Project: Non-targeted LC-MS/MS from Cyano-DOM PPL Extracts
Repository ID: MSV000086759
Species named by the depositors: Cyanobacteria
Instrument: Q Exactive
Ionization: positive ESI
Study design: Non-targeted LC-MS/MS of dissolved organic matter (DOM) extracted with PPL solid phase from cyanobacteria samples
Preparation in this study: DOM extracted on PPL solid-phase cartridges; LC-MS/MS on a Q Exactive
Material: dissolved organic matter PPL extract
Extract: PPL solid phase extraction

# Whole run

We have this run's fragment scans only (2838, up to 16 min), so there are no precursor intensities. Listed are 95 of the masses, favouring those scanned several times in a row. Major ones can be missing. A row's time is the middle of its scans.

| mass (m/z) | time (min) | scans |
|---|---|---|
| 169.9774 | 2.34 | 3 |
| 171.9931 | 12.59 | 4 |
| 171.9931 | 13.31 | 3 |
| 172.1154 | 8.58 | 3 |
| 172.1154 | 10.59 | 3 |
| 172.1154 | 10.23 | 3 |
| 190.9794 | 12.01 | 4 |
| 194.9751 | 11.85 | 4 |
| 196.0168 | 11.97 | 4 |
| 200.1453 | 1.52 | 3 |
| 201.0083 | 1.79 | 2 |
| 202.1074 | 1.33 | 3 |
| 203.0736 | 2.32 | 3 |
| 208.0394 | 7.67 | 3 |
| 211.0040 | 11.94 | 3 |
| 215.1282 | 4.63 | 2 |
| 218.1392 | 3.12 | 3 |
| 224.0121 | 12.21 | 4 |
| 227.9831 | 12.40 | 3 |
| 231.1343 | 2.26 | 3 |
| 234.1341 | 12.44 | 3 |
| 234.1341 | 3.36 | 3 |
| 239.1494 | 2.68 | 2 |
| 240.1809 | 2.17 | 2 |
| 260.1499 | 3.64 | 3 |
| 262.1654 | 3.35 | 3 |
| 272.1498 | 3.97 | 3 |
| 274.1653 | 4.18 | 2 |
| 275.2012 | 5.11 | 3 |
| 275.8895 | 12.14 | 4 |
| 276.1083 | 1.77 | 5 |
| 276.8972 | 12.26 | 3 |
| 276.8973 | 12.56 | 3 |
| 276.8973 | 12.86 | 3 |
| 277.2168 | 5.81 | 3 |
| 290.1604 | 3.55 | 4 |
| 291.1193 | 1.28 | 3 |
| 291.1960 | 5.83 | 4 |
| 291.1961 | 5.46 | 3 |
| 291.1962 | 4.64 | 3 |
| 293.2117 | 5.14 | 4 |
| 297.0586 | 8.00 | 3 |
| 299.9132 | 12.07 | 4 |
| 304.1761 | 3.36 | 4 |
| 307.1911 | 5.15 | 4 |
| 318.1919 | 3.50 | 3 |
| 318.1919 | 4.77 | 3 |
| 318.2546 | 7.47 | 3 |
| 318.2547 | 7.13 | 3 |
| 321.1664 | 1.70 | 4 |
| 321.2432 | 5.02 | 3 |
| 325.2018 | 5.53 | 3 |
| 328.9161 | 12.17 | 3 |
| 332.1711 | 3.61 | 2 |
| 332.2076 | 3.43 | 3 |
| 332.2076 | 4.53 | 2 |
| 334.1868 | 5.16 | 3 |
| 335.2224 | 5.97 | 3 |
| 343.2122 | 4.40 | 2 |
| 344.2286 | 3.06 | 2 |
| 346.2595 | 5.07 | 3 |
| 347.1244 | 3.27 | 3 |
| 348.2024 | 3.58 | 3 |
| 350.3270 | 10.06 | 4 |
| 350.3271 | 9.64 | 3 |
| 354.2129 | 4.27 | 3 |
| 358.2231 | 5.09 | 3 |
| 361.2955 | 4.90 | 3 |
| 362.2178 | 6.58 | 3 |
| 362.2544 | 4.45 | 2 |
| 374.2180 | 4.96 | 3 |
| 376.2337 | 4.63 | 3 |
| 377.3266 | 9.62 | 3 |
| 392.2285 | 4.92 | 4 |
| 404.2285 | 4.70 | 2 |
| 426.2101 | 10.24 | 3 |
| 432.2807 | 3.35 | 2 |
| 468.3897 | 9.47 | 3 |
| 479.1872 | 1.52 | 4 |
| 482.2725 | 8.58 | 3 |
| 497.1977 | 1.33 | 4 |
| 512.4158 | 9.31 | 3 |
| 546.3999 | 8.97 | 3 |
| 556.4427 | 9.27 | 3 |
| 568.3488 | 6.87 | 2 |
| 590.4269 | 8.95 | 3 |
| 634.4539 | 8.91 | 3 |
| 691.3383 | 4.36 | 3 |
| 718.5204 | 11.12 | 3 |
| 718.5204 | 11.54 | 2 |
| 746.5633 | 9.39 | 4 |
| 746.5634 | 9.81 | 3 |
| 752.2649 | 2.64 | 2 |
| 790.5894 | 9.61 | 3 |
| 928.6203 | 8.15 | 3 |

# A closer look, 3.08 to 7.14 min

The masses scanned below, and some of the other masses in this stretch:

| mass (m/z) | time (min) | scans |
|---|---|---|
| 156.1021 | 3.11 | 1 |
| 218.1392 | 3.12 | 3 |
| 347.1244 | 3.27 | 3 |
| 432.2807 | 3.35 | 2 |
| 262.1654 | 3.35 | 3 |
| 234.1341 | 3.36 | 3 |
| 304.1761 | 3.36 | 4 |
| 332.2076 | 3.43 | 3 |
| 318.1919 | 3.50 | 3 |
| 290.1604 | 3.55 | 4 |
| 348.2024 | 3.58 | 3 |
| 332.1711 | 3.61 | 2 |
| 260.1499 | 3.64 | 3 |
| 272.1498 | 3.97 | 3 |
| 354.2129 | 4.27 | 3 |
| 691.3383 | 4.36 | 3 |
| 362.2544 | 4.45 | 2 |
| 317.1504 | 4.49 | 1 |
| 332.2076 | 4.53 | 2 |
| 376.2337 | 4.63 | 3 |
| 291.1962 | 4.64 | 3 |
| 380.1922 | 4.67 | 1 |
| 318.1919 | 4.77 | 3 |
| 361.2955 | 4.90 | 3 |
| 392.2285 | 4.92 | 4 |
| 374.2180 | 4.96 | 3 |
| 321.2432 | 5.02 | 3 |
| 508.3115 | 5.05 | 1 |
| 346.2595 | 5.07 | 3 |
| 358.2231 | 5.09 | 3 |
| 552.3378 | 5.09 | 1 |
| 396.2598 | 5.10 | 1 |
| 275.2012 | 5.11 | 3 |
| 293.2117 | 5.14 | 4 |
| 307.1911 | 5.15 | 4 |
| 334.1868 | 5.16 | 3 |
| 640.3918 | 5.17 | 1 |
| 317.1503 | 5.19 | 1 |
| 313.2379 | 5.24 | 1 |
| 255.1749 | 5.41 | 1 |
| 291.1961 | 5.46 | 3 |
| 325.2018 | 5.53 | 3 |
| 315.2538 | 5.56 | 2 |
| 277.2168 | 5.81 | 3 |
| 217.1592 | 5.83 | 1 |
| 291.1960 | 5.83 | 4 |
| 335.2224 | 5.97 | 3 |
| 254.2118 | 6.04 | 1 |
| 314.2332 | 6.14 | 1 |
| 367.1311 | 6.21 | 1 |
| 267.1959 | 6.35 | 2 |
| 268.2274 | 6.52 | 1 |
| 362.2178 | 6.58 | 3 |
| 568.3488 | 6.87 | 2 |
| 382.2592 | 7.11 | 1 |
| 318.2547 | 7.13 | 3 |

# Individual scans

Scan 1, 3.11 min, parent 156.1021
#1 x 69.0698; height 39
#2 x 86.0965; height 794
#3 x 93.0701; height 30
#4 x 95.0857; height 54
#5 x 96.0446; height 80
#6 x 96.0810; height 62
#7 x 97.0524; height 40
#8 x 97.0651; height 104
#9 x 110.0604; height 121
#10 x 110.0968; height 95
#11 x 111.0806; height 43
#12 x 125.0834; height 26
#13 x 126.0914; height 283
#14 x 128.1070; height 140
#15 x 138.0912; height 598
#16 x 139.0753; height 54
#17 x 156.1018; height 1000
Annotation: Likely formula C8H13NO2 ([M+H]+, ion C8H14NO2+). Confidence 0.85.
Assigned peaks: 156.1018 = C8H14NO2+ (precursor); 139.0753 = C8H11O2+ loss of NH3; 138.0912 = C8H12NO+ loss of H2O; 128.1070 = C7H14NO+ loss of CO; 126.0914 = C7H12NO+ loss of CH2O; 111.0806 = C7H11O+ loss of CH3NO; 110.0968 = C7H12N+ loss of CH2O2; 110.0604 = C6H8NO+ loss of C2H6O; 97.0651 = C6H9O+ loss of C2H5NO; 96.0810 = C6H10N+ loss of C2H4O2; 96.0446 = C5H6NO+ loss of C3H8O; 95.0857 = C7H11+ loss of CH3NO2; 86.0965 = C5H12N+ loss of C3H2O2; 69.0698 = C5H9+ loss of C3H5NO2

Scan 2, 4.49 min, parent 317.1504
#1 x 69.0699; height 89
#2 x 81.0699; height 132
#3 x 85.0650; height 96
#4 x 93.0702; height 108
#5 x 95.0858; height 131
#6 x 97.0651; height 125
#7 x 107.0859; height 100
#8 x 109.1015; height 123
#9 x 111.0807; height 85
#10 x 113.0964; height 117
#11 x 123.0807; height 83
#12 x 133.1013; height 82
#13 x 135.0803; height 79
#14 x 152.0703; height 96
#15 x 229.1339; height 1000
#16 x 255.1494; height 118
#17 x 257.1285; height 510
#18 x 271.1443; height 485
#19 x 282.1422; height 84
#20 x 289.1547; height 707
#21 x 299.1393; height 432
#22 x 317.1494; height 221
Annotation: Composition C17H21N2O4+; not identified further. Confidence 0.99.
Assigned peaks: 317.1494 = C17H21N2O4+ (precursor); 299.1393 = C17H19N2O3+ loss of H2O; 289.1547 = C16H21N2O3+ loss of CO; 271.1443 = C16H19N2O2+ loss of CH2O2; 257.1285 = C15H17N2O2+ loss of C2H4O2; 255.1494 = C16H19N2O+ loss of CH2O3; 229.1339 = C14H17N2O+ loss of C3H4O3; 152.0703 = C8H10NO2+; 135.0803 = C9H11O+; 133.1013 = C10H13+; 123.0807 = C8H11O+; 113.0964 = C7H13O+; 111.0807 = C7H11O+; 109.1015 = C8H13+; 107.0859 = C8H11+; 97.0651 = C6H9O+; 95.0858 = C7H11+; 93.0702 = C7H9+; 85.0650 = C5H9O+; 81.0699 = C6H9+; 69.0699 = C5H9+

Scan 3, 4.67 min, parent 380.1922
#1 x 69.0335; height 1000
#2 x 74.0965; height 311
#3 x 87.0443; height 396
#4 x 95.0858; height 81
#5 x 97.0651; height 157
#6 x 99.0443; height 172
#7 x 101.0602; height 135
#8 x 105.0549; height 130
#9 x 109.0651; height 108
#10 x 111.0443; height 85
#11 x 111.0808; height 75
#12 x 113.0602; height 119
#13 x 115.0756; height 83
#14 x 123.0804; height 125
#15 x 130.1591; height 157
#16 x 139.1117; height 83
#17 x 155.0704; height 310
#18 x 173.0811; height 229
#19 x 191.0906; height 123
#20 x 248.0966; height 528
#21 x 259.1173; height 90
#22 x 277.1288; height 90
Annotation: Composition C16H30NO9+; not identified further. Confidence 0.99.
Assigned peaks: 277.1288 = C12H21O7+; 259.1173 = C12H19O6+; 191.0906 = C8H15O5+; 173.0811 = C8H13O4+; 155.0704 = C8H11O3+; 139.1117 = C9H15O+; 123.0804 = C8H11O+; 115.0756 = C6H11O2+; 113.0602 = C6H9O2+; 111.0808 = C7H11O+; 111.0443 = C6H7O2+; 109.0651 = C7H9O+; 105.0549 = C4H9O3+; 101.0602 = C5H9O2+; 99.0443 = C5H7O2+; 97.0651 = C6H9O+; 95.0858 = C7H11+; 87.0443 = C4H7O2+; 69.0335 = C4H5O+

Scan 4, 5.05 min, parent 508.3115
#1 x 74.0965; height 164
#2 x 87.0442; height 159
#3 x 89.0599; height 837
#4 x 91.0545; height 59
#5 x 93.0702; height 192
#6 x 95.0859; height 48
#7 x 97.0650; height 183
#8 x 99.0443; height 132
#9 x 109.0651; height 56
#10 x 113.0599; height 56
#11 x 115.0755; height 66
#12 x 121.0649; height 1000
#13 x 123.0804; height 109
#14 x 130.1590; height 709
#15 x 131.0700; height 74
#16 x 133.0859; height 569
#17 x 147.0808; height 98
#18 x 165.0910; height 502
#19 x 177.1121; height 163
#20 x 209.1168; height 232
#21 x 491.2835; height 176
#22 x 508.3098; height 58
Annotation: Composition C24H46NO10+; not identified further. Confidence 1.00.
Assigned peaks: 508.3098 = C24H46NO10+ (precursor); 491.2835 = C24H43O10+ loss of NH3; 209.1168 = C12H17O3+; 177.1121 = C8H17O4+; 165.0910 = C10H13O2+; 147.0808 = C10H11O+; 133.0859 = C6H13O3+; 131.0700 = C6H11O3+; 123.0804 = C8H11O+; 121.0649 = C8H9O+; 115.0755 = C6H11O2+; 113.0599 = C6H9O2+; 109.0651 = C7H9O+; 99.0443 = C5H7O2+; 97.0650 = C6H9O+; 95.0859 = C7H11+; 93.0702 = C7H9+; 91.0545 = C7H7+; 89.0599 = C4H9O2+; 87.0442 = C4H7O2+

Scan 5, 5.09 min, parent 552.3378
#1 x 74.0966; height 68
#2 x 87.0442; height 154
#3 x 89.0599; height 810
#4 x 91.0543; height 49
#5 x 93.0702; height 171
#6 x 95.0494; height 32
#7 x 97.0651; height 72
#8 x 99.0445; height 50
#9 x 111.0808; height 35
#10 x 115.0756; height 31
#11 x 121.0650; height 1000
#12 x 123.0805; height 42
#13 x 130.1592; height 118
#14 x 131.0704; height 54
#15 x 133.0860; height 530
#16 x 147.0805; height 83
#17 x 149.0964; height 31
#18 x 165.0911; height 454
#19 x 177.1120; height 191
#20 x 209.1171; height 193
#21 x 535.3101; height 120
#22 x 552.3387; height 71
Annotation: Composition C26H50NO11+; not identified further. Confidence 1.00.
Assigned peaks: 552.3387 = C26H50NO11+ (precursor); 535.3101 = C26H47O11+ loss of NH3; 209.1171 = C12H17O3+; 177.1120 = C8H17O4+; 165.0911 = C10H13O2+; 147.0805 = C10H11O+; 133.0860 = C6H13O3+; 131.0704 = C6H11O3+; 123.0805 = C8H11O+; 121.0650 = C8H9O+; 99.0445 = C5H7O2+; 97.0651 = C6H9O+; 93.0702 = C7H9+; 91.0543 = C7H7+; 89.0599 = C4H9O2+; 87.0442 = C4H7O2+

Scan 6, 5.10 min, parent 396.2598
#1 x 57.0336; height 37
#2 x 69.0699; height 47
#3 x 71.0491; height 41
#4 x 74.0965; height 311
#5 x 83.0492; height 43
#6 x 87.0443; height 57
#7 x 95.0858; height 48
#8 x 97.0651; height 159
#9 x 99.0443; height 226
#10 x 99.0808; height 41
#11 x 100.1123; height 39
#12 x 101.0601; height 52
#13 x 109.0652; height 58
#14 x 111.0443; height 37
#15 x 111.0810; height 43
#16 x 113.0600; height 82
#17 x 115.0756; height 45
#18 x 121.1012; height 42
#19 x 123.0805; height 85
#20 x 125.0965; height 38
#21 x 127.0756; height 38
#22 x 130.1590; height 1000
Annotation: Ion formula probably C18H38NO8+. Confidence 0.78.
Assigned peaks: 130.1590 = C8H20N+; 123.0805 = C8H11O+; 121.1012 = C9H13+; 115.0756 = C6H11O2+; 113.0600 = C6H9O2+; 111.0810 = C7H11O+; 109.0652 = C7H9O+; 101.0601 = C5H9O2+; 99.0808 = C6H11O+; 99.0443 = C5H7O2+; 97.0651 = C6H9O+; 95.0858 = C7H11+; 87.0443 = C4H7O2+; 83.0492 = C5H7O+; 74.0965 = C4H12N+; 71.0491 = C4H7O+; 69.0699 = C5H9+

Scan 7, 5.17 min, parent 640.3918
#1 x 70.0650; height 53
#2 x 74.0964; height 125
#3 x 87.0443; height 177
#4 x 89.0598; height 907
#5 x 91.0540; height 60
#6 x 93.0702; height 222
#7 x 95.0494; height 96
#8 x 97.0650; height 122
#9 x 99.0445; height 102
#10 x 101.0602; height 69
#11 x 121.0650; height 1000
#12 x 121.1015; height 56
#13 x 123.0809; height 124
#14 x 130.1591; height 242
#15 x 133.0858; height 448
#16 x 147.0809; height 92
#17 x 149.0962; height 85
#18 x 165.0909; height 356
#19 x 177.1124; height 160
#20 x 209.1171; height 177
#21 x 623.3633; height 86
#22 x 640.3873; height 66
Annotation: Composition C30H58NO13+; not identified further. Confidence 0.99.
Assigned peaks: 640.3873 = C30H58NO13+ (precursor); 623.3633 = C30H55O13+ loss of NH3; 209.1171 = C12H17O3+; 177.1124 = C8H17O4+; 165.0909 = C10H13O2+; 149.0962 = C10H13O+; 147.0809 = C10H11O+; 133.0858 = C6H13O3+; 123.0809 = C8H11O+; 121.1015 = C9H13+; 121.0650 = C8H9O+; 101.0602 = C5H9O2+; 99.0445 = C5H7O2+; 97.0650 = C6H9O+; 95.0494 = C6H7O+; 93.0702 = C7H9+; 91.0540 = C7H7+; 89.0598 = C4H9O2+; 87.0443 = C4H7O2+

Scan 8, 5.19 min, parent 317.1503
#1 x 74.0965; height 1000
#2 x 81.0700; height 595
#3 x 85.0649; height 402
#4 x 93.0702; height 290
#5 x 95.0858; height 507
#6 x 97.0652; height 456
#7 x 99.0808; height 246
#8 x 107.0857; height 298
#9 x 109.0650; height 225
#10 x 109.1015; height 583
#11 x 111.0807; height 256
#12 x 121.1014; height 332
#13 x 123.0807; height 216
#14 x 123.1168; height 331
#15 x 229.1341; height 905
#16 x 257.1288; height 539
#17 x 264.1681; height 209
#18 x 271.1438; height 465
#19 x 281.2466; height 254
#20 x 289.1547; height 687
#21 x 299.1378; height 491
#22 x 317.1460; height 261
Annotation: Ion formula probably C17H21N2O4+. Confidence 0.78.
Assigned peaks: 289.1547 = C16H21N2O3+ loss of CO; 271.1438 = C16H19N2O2+ loss of CH2O2; 257.1288 = C15H17N2O2+ loss of C2H4O2; 229.1341 = C14H17N2O+ loss of C3H4O3; 123.1168 = C9H15+; 123.0807 = C8H11O+; 121.1014 = C9H13+; 111.0807 = C7H11O+; 109.1015 = C8H13+; 109.0650 = C7H9O+; 107.0857 = C8H11+; 99.0808 = C6H11O+; 97.0652 = C6H9O+; 95.0858 = C7H11+; 93.0702 = C7H9+; 85.0649 = C5H9O+; 81.0700 = C6H9+; 74.0965 = C4H12N+

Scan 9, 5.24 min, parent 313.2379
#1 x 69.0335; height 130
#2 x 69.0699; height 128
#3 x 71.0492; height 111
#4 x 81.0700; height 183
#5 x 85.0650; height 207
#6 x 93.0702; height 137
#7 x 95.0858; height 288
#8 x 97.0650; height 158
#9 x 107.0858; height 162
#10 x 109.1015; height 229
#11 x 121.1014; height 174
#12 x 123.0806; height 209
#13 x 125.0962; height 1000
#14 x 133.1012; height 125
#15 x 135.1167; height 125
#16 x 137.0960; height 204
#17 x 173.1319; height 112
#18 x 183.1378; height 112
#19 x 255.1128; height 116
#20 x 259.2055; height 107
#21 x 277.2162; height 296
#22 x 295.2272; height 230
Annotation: Composition C18H33O4+; not identified further. Confidence 1.00.
Assigned peaks: 295.2272 = C18H31O3+ loss of H2O; 277.2162 = C18H29O2+ loss of 2 H2O; 259.2055 = C18H27O+ loss of 3 H2O; 183.1378 = C11H19O2+; 137.0960 = C9H13O+; 135.1167 = C10H15+; 133.1012 = C10H13+; 125.0962 = C8H13O+; 123.0806 = C8H11O+; 121.1014 = C9H13+; 109.1015 = C8H13+; 107.0858 = C8H11+; 97.0650 = C6H9O+; 95.0858 = C7H11+; 93.0702 = C7H9+; 85.0650 = C5H9O+; 81.0700 = C6H9+; 71.0492 = C4H7O+; 69.0699 = C5H9+; 69.0335 = C4H5O+

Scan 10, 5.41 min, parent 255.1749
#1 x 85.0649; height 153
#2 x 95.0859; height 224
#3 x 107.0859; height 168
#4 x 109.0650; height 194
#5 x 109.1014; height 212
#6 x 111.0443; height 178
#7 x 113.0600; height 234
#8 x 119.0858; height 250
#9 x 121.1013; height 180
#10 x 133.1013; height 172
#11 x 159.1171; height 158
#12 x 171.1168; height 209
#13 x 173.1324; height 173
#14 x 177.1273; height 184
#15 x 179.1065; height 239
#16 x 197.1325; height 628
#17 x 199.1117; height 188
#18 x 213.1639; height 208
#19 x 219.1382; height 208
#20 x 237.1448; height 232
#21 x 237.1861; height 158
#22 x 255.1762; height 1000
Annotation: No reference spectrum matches. No formula scored well. Losses from the precursor: C2H2O to 213.1639, C4H8 to 199.1117, C6H6 to 177.1273. Low-mass fragments fit 173.1324 C13H17+, 171.1168 C13H15+, 159.1171 C12H15+, 133.1013 C10H13+, 121.1013 C9H13+, 119.0858 C9H11+, 109.1014 C8H13+, 109.0650 C7H9O+, 107.0859 C8H11+, 95.0859 C7H11+, 85.0649 C5H9O+.

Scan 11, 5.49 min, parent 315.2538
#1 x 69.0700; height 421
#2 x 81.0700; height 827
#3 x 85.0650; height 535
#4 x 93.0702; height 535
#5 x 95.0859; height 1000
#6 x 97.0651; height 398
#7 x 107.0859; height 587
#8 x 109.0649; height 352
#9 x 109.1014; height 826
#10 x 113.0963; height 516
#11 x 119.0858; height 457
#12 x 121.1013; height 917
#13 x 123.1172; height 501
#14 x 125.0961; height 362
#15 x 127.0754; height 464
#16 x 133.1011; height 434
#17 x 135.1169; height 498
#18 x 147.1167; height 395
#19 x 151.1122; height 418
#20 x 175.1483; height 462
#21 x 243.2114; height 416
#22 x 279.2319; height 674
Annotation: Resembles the [M+H-H2O]+ spectrum of FA 18:2;O3 (m/z 311.2217); the precursor differs by +H4. That gives C18H35O4+. The link is tentative.
Assigned peaks: 279.2319 = C18H31O2+ loss of 2 H2O; 243.2114 = C18H27+; 151.1122 = C10H15O+; 147.1167 = C11H15+; 135.1169 = C10H15+; 133.1011 = C10H13+; 125.0961 = C8H13O+; 123.1172 = C9H15+; 121.1013 = C9H13+; 119.0858 = C9H11+; 113.0963 = C7H13O+; 109.1014 = C8H13+; 109.0649 = C7H9O+; 107.0859 = C8H11+; 97.0651 = C6H9O+; 95.0859 = C7H11+; 93.0702 = C7H9+; 81.0700 = C6H9+; 69.0700 = C5H9+

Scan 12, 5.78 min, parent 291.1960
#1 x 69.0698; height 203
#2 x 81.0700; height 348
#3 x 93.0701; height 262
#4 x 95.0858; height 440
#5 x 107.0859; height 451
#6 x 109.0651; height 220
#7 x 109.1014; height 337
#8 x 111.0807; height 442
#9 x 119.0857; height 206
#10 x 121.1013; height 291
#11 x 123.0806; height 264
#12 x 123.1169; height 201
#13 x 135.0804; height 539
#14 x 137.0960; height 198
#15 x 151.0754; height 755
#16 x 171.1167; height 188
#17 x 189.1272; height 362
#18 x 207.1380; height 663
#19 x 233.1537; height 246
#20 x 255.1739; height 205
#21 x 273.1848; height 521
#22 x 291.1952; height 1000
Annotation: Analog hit: 7-methylidene-10-oxo-4-propan-2-ylundec-5-enoic acid | C=C(C=CC(CCC(=O)O)C(C)C)CCC(C)=O | [M+H-H2O]+ | delta +56.0262 | +C3H4O. Ion formula C18H27O3+. Treat the relationship as a lead only.
Assigned peaks: 291.1952 = C18H27O3+ (precursor); 273.1848 = C18H25O2+ loss of H2O; 255.1739 = C18H23O+ loss of 2 H2O; 233.1537 = C15H21O2+ loss of C3H6O; 189.1272 = C13H17O+; 151.0754 = C9H11O2+; 137.0960 = C9H13O+; 135.0804 = C9H11O+; 123.0806 = C8H11O+; 121.1013 = C9H13+; 119.0857 = C9H11+; 111.0807 = C7H11O+; 109.1014 = C8H13+; 109.0651 = C7H9O+; 107.0859 = C8H11+; 95.0858 = C7H11+; 93.0701 = C7H9+; 81.0700 = C6H9+; 69.0698 = C5H9+

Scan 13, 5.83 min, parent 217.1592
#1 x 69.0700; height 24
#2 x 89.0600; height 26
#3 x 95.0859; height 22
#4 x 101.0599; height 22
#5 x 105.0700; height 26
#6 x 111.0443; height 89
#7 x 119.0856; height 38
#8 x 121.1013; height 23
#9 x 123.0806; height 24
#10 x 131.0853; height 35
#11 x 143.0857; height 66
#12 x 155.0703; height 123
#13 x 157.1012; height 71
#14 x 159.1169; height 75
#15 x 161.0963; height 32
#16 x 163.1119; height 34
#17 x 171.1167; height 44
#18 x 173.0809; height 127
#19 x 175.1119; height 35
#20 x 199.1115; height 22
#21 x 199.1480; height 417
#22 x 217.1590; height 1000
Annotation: Composition C15H21O+; not identified further. Confidence 0.99.
Assigned peaks: 217.1590 = C15H21O+ (precursor); 199.1480 = C15H19+ loss of H2O; 175.1119 = C12H15O+ loss of C3H6; 171.1167 = C13H15+ loss of C2H6O; 163.1119 = C11H15O+ loss of C4H6; 161.0963 = C11H13O+ loss of C4H8; 159.1169 = C12H15+ loss of C3H6O; 157.1012 = C12H13+ loss of C3H8O; 143.0857 = C11H11+ loss of C4H10O; 131.0853 = C10H11+ loss of C5H10O; 123.0806 = C8H11O+ loss of C7H10; 121.1013 = C9H13+ loss of C6H8O; 119.0856 = C9H11+ loss of C6H10O; 105.0700 = C8H9+; 95.0859 = C7H11+; 69.0700 = C5H9+

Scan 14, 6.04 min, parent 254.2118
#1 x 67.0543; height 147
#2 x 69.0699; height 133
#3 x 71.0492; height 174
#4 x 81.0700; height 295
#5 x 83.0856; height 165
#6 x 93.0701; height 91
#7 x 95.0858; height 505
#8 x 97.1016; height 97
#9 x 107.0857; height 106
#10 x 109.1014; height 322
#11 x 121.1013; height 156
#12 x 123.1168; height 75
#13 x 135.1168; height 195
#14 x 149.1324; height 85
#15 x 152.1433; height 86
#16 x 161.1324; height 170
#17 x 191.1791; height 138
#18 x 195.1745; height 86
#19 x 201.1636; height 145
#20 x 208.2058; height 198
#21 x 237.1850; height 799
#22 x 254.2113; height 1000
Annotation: Composition C15H28NO2+; not identified further. Confidence 1.00.
Assigned peaks: 254.2113 = C15H28NO2+ (precursor); 237.1850 = C15H25O2+ loss of NH3; 208.2058 = C14H26N+ loss of CH2O2; 201.1636 = C15H21+ loss of 2 H2O + NH3; 195.1745 = C13H23O+ loss of C2H5NO; 191.1791 = C14H23+ loss of CH5NO2; 161.1324 = C12H17+; 152.1433 = C10H18N+; 149.1324 = C11H17+; 135.1168 = C10H15+; 123.1168 = C9H15+; 121.1013 = C9H13+; 109.1014 = C8H13+; 107.0857 = C8H11+; 97.1016 = C7H13+; 95.0858 = C7H11+; 93.0701 = C7H9+; 83.0856 = C6H11+; 81.0700 = C6H9+; 71.0492 = C4H7O+; 69.0699 = C5H9+; 67.0543 = C5H7+

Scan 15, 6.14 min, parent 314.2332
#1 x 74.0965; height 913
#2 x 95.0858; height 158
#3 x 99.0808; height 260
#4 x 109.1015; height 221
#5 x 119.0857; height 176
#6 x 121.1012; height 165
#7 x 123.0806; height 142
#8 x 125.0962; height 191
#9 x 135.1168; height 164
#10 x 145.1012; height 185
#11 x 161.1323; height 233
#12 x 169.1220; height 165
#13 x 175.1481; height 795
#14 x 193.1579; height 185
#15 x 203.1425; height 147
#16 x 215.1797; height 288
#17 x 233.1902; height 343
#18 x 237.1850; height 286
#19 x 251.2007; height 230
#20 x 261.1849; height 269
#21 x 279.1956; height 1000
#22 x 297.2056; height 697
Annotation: Composition C17H32NO4+; not identified further. Confidence 0.96.
Assigned peaks: 297.2056 = C17H29O4+ loss of NH3; 279.1956 = C17H27O3+ loss of H2O + NH3; 261.1849 = C17H25O2+ loss of 2 H2O + NH3; 251.2007 = C16H27O2+ loss of CH5NO2; 237.1850 = C15H25O2+ loss of C2H7NO2; 233.1902 = C16H25O+; 215.1797 = C16H23+; 203.1425 = C14H19O+; 193.1579 = C13H21O+; 169.1220 = C10H17O2+; 161.1323 = C12H17+; 145.1012 = C11H13+; 135.1168 = C10H15+; 125.0962 = C8H13O+; 123.0806 = C8H11O+; 121.1012 = C9H13+; 119.0857 = C9H11+; 109.1015 = C8H13+; 99.0808 = C6H11O+; 95.0858 = C7H11+

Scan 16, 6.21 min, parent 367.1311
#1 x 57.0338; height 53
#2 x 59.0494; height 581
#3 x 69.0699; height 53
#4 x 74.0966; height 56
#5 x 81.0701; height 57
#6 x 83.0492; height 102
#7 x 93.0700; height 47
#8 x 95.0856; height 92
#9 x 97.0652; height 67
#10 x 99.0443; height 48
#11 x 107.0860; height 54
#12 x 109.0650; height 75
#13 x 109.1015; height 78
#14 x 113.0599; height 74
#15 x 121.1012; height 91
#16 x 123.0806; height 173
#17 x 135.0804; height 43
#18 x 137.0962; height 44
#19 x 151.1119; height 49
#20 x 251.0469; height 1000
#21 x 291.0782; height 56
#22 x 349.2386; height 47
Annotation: Likely formula C18H23O6P ([M+H]+, ion C18H24O6P+). Confidence 0.91.
Assigned peaks: 291.0782 = C15H16O4P+ loss of C3H8O2; 251.0469 = C12H12O4P+; 151.1119 = C10H15O+; 137.0962 = C9H13O+; 135.0804 = C9H11O+; 123.0806 = C8H11O+; 121.1012 = C9H13+; 113.0599 = C6H9O2+; 109.1015 = C8H13+; 109.0650 = C7H9O+; 107.0860 = C8H11+; 99.0443 = C5H7O2+; 97.0652 = C6H9O+; 95.0856 = C7H11+; 93.0700 = C7H9+; 83.0492 = C5H7O+; 81.0701 = C6H9+; 69.0699 = C5H9+; 59.0494 = C3H7O+; 57.0338 = C3H5O+

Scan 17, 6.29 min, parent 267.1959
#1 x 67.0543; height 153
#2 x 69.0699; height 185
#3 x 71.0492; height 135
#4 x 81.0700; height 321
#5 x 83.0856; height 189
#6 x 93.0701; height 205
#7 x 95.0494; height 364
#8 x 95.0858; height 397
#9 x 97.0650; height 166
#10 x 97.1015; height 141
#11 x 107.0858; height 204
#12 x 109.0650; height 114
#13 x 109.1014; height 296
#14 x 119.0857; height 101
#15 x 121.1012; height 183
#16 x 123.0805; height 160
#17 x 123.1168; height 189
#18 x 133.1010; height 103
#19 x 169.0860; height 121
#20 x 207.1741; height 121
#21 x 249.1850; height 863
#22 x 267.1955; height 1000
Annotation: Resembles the [M+H]+ spectrum of FA 18:2;O (m/z 297.2424); the precursor differs by -C2H6. Ion C16H27O3+, neutral C16H26O3. The scaffold is a hypothesis.
Assigned peaks: 267.1955 = C16H27O3+ (precursor); 249.1850 = C16H25O2+ loss of H2O; 133.1010 = C10H13+; 123.1168 = C9H15+; 123.0805 = C8H11O+; 121.1012 = C9H13+; 119.0857 = C9H11+; 109.1014 = C8H13+; 109.0650 = C7H9O+; 107.0858 = C8H11+; 97.1015 = C7H13+; 97.0650 = C6H9O+; 95.0858 = C7H11+; 95.0494 = C6H7O+; 93.0701 = C7H9+; 83.0856 = C6H11+; 81.0700 = C6H9+; 71.0492 = C4H7O+; 69.0699 = C5H9+; 67.0543 = C5H7+

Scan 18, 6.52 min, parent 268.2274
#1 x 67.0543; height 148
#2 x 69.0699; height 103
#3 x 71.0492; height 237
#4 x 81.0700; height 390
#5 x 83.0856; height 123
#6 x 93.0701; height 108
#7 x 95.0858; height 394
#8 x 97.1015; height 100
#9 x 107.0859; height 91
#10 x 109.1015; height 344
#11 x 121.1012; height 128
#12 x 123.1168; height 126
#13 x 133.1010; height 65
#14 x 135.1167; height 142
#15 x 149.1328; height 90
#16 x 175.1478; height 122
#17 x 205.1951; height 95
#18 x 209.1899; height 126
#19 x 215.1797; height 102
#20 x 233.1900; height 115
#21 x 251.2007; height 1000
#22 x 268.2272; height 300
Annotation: Composition C16H30NO2+; not identified further. Confidence 0.98.
Assigned peaks: 268.2272 = C16H30NO2+ (precursor); 251.2007 = C16H27O2+ loss of NH3; 233.1900 = C16H25O+ loss of H2O + NH3; 215.1797 = C16H23+ loss of 2 H2O + NH3; 209.1899 = C14H25O+ loss of C2H5NO; 205.1951 = C15H25+ loss of CH5NO2; 175.1478 = C13H19+; 149.1328 = C11H17+; 135.1167 = C10H15+; 133.1010 = C10H13+; 123.1168 = C9H15+; 121.1012 = C9H13+; 109.1015 = C8H13+; 107.0859 = C8H11+; 97.1015 = C7H13+; 95.0858 = C7H11+; 93.0701 = C7H9+; 83.0856 = C6H11+; 81.0700 = C6H9+; 71.0492 = C4H7O+; 69.0699 = C5H9+; 67.0543 = C5H7+

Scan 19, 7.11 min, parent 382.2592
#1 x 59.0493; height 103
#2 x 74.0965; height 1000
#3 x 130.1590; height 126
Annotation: Ion formula probably C21H36NO5+. Confidence 0.80.
Assigned peaks: 130.1590 = C8H20N+; 74.0965 = C4H12N+; 59.0493 = C3H7O+

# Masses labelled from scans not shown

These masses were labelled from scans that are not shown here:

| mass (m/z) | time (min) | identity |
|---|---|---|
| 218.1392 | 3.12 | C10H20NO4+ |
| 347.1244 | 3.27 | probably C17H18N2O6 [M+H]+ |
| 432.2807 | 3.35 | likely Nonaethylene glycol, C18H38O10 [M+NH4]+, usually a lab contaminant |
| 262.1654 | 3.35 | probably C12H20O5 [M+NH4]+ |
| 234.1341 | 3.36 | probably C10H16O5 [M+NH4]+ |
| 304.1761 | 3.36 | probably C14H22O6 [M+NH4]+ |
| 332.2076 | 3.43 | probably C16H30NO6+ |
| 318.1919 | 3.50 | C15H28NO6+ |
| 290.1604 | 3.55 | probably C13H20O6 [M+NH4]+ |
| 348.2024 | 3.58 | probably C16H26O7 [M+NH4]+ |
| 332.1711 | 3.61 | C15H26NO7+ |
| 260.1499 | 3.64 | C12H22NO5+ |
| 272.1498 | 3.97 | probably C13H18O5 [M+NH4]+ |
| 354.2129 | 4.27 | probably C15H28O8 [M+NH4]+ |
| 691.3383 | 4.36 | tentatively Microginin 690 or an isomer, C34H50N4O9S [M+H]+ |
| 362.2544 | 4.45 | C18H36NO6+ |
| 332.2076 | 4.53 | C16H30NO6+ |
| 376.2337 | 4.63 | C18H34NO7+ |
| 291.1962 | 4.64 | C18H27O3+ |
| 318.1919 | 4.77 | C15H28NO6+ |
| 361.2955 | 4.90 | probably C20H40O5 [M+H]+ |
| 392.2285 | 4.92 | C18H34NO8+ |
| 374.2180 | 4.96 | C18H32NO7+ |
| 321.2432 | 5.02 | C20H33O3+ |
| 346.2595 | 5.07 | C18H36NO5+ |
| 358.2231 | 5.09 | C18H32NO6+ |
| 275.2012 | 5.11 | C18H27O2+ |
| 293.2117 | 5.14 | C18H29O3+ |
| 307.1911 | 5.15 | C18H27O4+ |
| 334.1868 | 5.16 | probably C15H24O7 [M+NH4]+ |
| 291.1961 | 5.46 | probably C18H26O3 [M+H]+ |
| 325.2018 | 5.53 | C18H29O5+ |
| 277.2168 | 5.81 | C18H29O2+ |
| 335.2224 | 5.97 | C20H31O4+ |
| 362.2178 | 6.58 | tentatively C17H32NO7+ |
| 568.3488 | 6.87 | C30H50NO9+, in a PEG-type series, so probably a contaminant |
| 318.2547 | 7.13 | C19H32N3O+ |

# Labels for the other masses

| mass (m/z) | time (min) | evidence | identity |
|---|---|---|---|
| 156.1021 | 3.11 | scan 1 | probably C8H13NO2 [M+H]+ |
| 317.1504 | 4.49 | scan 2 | C17H21N2O4+ |
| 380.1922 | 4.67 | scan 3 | C16H30NO9+ |
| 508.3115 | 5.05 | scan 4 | C24H46NO10+ |
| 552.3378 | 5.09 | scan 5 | C26H50NO11+ |
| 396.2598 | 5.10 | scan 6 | tentatively C18H38NO8+ |
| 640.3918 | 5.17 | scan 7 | C30H58NO13+ |
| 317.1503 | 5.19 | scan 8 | tentatively C17H21N2O4+ |
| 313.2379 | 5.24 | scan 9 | C18H33O4+ |
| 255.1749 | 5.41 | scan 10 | no label |
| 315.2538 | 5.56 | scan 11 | C18H35O4+ |
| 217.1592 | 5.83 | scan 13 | C15H21O+ |
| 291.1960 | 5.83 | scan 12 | C18H27O3+ |
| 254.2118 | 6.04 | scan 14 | C15H28NO2+ |
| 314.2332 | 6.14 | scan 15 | C17H32NO4+ |
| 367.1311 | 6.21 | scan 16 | probably C18H23O6P [M+H]+ |
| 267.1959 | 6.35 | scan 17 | probably C16H26O3 [M+H]+ |
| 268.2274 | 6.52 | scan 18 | C16H30NO2+ |
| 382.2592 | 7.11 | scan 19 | tentatively C21H36NO5+ |